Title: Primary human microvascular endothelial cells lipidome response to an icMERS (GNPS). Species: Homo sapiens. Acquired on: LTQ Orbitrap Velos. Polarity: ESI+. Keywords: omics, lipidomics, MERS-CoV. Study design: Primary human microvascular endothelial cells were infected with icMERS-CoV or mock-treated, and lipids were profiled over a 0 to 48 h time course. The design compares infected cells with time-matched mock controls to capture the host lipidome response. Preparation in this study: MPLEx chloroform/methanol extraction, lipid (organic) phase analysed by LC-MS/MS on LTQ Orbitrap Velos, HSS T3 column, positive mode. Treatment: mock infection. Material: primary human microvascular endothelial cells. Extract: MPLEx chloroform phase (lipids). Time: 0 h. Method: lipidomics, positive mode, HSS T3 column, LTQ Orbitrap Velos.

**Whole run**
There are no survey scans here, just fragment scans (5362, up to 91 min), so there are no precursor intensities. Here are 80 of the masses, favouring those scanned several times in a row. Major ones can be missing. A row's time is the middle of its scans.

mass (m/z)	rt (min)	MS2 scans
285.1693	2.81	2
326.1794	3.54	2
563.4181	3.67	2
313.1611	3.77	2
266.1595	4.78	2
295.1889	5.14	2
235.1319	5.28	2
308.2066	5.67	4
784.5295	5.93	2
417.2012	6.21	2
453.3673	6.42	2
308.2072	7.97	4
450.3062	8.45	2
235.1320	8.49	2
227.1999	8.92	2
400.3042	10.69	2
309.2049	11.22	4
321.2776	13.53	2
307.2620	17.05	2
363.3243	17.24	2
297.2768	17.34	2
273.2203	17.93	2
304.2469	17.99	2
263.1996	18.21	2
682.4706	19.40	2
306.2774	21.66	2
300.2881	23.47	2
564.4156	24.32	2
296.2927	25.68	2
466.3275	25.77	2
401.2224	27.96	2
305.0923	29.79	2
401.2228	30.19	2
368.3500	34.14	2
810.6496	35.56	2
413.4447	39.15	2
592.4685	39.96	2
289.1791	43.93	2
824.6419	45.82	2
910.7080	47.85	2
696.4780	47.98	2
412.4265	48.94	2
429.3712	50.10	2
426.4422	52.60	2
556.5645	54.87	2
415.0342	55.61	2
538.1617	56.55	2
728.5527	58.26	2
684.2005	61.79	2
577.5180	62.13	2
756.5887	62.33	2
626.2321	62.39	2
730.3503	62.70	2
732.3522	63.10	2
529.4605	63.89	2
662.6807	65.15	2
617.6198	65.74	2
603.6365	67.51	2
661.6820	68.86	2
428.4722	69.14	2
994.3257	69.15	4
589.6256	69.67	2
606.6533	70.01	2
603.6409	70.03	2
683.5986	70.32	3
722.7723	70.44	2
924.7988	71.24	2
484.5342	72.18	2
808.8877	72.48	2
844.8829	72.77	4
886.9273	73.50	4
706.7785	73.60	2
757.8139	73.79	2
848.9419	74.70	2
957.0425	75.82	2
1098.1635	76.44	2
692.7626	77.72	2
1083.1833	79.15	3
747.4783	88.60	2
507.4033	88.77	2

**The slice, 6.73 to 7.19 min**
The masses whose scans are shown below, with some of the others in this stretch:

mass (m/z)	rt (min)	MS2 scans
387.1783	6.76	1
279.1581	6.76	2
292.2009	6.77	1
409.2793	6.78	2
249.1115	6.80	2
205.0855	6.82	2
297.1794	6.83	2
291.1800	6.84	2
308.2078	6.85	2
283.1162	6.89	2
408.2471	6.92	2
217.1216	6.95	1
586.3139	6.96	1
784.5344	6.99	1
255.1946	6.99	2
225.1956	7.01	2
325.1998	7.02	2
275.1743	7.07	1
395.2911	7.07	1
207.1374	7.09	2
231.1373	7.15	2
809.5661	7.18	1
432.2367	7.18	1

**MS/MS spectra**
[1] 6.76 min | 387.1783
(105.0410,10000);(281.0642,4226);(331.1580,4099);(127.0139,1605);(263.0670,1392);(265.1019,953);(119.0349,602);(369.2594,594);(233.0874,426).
Best ion formula, uncertain: C22H27O6+. A better scan would help confirm this. Some main peaks are unassigned, so the spectrum may be mixed.

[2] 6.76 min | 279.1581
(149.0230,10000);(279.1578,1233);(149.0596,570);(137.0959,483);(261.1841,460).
Likely formula C16H22O4 ([M+H]+, ion C16H23O4+). (p = 0.96). Likely class: Benzene and substituted derivatives.
Peaks:
- 137.0959 C9H13O+ (C7H10O3 lost)
- 149.0230 C8H5O3+ (C8H18O lost)
- 149.0596 C9H9O2+ (C7H14O2 lost)
- 279.1578 C16H23O4+ (precursor)

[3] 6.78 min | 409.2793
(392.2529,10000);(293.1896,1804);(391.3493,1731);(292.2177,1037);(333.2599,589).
Losses from the precursor: NH3 to 392.2529. Tentative formulas, best first: C21H37N4O4+ 0.82. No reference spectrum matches.

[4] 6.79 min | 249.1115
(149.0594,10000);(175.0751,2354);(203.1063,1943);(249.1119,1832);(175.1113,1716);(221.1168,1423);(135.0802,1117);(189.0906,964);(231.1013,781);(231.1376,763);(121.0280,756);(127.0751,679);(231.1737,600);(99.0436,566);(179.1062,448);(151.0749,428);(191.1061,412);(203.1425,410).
Composition C14H17O4+; not identified further. (p = 1.00).
Peaks:
- 99.0436 C5H7O2+ (C9H10O2 lost)
- 121.0280 C7H5O2+ (C7H12O2 lost)
- 127.0751 C7H11O2+ (C7H6O2 lost)
- 135.0802 C9H11O+ (C5H6O3 lost)
- 149.0594 C9H9O2+ (C5H8O2 lost)
- 151.0749 C9H11O2+ (C5H6O2 lost)
- 175.0751 C11H11O2+ (C3H6O2 lost)
- 175.1113 C12H15O+ (C2H2O3 lost)
- 179.1062 C11H15O2+ (C3H2O2 lost)
- 189.0906 C12H13O2+ (C2H4O2 lost)
- 191.1061 C12H15O2+ (C2H2O2 lost)
- 203.1063 C13H15O2+ (CH2O2 lost)
- 221.1168 C13H17O3+ (CO lost)
- 231.1013 C14H15O3+ (H2O lost)
- 249.1119 C14H17O4+ (precursor)

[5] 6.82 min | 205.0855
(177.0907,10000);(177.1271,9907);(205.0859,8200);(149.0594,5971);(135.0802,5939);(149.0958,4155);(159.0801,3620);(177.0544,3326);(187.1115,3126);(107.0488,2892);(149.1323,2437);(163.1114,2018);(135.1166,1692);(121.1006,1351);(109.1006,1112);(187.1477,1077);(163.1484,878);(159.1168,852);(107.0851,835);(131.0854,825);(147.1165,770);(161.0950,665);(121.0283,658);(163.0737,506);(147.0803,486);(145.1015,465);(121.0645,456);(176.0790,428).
Best ion formula, uncertain: C12H13O3+. (p = 0.71).
Peaks:
- 107.0488 C7H7O+ (C5H6O2 lost)
- 107.0851 C8H11+ (C4H2O3 lost)
- 121.0283 C7H5O2+ (C5H8O lost)
- 121.0645 C8H9O+ (C4H4O2 lost)
- 121.1006 C9H13+ (C3O3 lost)
- 131.0854 C10H11+ (C2H2O3 lost)
- 135.0802 C9H11O+ (C3H2O2 lost)
- 147.0803 C10H11O+ (C2H2O2 lost)
- 149.0594 C9H9O2+ (C3H4O lost)
- 149.0958 C10H13O+ (C2O2 lost)
- 159.0801 C11H11O+ (CH2O2 lost)
- 161.0950 C11H13O+ (CO2 lost)
- 177.0544 C10H9O3+ (C2H4 lost)
- 177.0907 C11H13O2+ (CO lost)
- 205.0859 C12H13O3+ (precursor)

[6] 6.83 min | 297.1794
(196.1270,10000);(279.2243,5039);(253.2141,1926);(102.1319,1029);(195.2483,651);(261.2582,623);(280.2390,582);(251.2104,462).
Best ion formula, uncertain: C15H25N2O4+. A better scan would help confirm this. Some main peaks are unassigned, so the spectrum may be mixed.

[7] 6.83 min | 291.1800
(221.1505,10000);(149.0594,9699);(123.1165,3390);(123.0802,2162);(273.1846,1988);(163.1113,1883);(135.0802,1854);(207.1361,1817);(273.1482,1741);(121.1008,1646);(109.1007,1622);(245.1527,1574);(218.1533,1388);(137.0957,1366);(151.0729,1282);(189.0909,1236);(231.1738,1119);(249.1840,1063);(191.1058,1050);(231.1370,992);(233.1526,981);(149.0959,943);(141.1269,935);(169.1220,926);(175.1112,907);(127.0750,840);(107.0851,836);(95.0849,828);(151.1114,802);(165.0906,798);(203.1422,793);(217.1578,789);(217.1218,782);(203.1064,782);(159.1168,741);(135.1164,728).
Small ions: 123.1165 C9H15+, 109.1007 C8H13+, 95.0849 C7H11+. Tentative formulas, best first: C15H23N4O2+ 0.24. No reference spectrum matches.

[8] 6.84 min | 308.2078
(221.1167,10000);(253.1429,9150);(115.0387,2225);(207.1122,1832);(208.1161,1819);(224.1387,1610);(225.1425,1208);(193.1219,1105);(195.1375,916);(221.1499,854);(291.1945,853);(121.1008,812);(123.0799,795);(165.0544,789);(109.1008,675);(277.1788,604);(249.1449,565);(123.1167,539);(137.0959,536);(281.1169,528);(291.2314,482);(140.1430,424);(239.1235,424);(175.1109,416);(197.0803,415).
Small ions: 123.1167 C9H15+, 121.1008 C9H13+, 109.1008 C8H13+. No confident formula. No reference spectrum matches.

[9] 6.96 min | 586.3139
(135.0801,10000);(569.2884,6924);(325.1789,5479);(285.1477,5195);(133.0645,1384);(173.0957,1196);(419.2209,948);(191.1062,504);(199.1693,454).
Composition C36H44NO6+; not identified further. (p = 0.98). Likely class: Benzene and substituted derivatives.
Peaks:
- 133.0645 C9H9O+
- 135.0801 C9H11O+
- 173.0957 C12H13O+
- 191.1062 C12H15O2+
- 199.1693 C12H23O2+
- 285.1477 C18H21O3+
- 325.1789 C21H25O3+
- 419.2209 C27H31O4+ (C9H13NO2 lost)
- 569.2884 C36H41O6+ (NH3 lost)

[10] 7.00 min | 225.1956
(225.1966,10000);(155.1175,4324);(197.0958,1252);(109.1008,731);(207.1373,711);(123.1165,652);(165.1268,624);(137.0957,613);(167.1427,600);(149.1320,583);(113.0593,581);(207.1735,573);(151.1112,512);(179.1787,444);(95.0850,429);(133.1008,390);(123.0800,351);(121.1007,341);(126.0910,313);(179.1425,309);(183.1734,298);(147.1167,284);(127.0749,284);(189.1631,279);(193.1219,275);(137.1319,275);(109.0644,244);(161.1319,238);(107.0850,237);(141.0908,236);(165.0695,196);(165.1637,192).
Likely formula C13H24N2O ([M+H]+, ion C13H25N2O+). (p = 0.75).
Peaks:
- 95.0850 C7H11+ (C6H14N2O lost)
- 107.0850 C8H11+ (C5H14N2O lost)
- 109.0644 C7H9O+ (C6H16N2 lost)
- 109.1008 C8H13+ (C5H12N2O lost)
- 121.1007 C9H13+ (C4H12N2O lost)
- 123.0800 C8H11O+ (C5H14N2 lost)
- 123.1165 C9H15+ (C4H10N2O lost)
- 126.0910 C7H12NO+ (C6H13N lost)
- 133.1008 C10H13+
- 137.0957 C9H13O+ (C4H12N2 lost)
- 137.1319 C10H17+ (C3H8N2O lost)
- 147.1167 C11H15+
- 149.1320 C11H17+ (C2H8N2O lost)
- 151.1112 C10H15O+ (C3H10N2 lost)
- 155.1175 C8H15N2O+ (C5H10 lost)
- 161.1319 C12H17+
- 165.1268 C11H17O+ (C2H8N2 lost)
- 165.1637 C12H21+ (CH4N2O lost)
- 167.1427 C11H19O+ (C2H6N2 lost)
- 179.1425 C12H19O+ (CH6N2 lost)
- 183.1734 C12H23O+ (CH2N2 lost)
- 225.1966 C13H25N2O+ (precursor)

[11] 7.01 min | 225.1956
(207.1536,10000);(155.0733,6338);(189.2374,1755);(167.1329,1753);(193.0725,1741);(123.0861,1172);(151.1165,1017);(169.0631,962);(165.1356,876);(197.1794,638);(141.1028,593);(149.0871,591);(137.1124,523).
Best ion formula, uncertain: C13H25N2O+. A better scan would help confirm this. Some main peaks are unassigned, so the spectrum may be mixed.

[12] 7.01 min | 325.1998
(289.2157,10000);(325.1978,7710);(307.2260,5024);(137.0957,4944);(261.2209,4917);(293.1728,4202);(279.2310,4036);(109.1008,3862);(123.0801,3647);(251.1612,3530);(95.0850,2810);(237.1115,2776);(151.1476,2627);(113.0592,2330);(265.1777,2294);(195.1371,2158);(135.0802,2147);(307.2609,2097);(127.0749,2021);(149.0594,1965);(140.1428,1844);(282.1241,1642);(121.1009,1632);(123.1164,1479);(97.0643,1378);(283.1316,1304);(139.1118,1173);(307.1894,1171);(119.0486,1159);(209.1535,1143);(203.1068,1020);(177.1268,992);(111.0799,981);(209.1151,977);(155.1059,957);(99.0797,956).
Losses from the precursor: H2O to 307.1894, CH4O to 293.1728. Small ions: 151.1476 C11H19+, 140.1428 C9H18N+, 139.1118 C9H15O+, 123.1164 C9H15+, 121.1009 C9H13+, 109.1008 C8H13+, 95.0850 C7H11+. No confident formula. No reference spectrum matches.

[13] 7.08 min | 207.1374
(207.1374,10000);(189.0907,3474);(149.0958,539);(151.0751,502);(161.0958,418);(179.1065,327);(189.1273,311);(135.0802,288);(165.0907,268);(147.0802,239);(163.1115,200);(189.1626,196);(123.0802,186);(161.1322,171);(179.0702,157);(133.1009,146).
Composition C13H19O2+; not identified further.

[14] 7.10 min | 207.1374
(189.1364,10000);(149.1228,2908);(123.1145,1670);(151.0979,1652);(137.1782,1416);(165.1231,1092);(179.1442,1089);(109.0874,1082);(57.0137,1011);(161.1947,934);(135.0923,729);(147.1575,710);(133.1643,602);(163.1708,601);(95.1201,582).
Composition C13H19O2+; not identified further. A better scan would help confirm this. Some main peaks are unassigned, so the spectrum may be mixed.

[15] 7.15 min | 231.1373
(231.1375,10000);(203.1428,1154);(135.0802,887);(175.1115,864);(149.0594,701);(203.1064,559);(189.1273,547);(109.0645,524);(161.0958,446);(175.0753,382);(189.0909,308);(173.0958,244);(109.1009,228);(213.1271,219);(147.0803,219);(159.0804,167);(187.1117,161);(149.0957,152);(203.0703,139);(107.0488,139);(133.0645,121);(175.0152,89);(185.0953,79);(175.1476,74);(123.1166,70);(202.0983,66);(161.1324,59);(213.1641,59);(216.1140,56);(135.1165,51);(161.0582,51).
Composition C15H19O2+; not identified further. (p = 0.99).
Peaks:
- 107.0488 C7H7O+ (C8H12O lost)
- 109.0645 C7H9O+ (C8H10O lost)
- 109.1009 C8H13+ (C7H6O2 lost)
- 123.1166 C9H15+ (C6H4O2 lost)
- 133.0645 C9H9O+ (C6H10O lost)
- 135.0802 C9H11O+ (C6H8O lost)
- 135.1165 C10H15+ (C5H4O2 lost)
- 147.0803 C10H11O+ (C5H8O lost)
- 149.0594 C9H9O2+ (C6H10 lost)
- 149.0957 C10H13O+ (C5H6O lost)
- 159.0804 C11H11O+ (C4H8O lost)
- 161.0958 C11H13O+ (C4H6O lost)
- 161.1324 C12H17+ (C3H2O2 lost)
- 173.0958 C12H13O+ (C3H6O lost)
- 175.0753 C11H11O2+ (C4H8 lost)
- 175.1115 C12H15O+ (C3H4O lost)
- 175.1476 C13H19+ (C2O2 lost)
- 185.0953 C13H13O+ (C2H6O lost)
- 187.1117 C13H15O+ (C2H4O lost)
- 189.0909 C12H13O2+ (C3H6 lost)
- 189.1273 C13H17O+ (C2H2O lost)
- 203.1064 C13H15O2+ (C2H4 lost)
- 203.1428 C14H19O+ (CO lost)
- 213.1271 C15H17O+ (H2O lost)
- 231.1375 C15H19O2+ (precursor)

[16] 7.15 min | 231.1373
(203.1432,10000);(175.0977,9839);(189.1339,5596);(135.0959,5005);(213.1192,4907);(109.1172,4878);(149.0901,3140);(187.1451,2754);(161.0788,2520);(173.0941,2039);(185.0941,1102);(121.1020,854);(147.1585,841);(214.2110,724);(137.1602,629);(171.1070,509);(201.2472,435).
Best ion formula, uncertain: C15H19O2+. Some main peaks are unassigned, so the spectrum may be mixed.

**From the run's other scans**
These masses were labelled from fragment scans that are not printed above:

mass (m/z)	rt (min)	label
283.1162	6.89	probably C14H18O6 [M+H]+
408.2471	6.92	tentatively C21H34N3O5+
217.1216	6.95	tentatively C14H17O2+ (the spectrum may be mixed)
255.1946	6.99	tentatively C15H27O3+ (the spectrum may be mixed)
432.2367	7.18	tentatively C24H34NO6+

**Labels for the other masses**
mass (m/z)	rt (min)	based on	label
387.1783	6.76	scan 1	tentatively C22H27O6+ (the spectrum may be mixed)
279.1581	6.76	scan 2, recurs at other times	probably C16H22O4 [M+H]+ (perhaps background, or a peak's tail)
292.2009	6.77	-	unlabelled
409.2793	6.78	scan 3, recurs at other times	unlabelled (perhaps background, or a peak's tail)
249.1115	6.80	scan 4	C14H17O4+
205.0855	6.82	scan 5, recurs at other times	tentatively C12H13O3+ (perhaps background, or a peak's tail)
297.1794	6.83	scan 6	tentatively C15H25N2O4+ (the spectrum may be mixed)
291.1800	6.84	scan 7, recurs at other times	unlabelled (perhaps background, or a peak's tail)
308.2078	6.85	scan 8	unlabelled
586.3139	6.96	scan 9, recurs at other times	C36H44NO6+ (perhaps background, or a peak's tail)
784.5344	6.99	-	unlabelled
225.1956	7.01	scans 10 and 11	probably C13H24N2O [M+H]+
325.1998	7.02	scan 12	unlabelled
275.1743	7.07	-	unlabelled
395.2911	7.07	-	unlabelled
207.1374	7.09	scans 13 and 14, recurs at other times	probably C13H19O2+ (perhaps background, or a peak's tail)
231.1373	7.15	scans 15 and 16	C15H19O2+
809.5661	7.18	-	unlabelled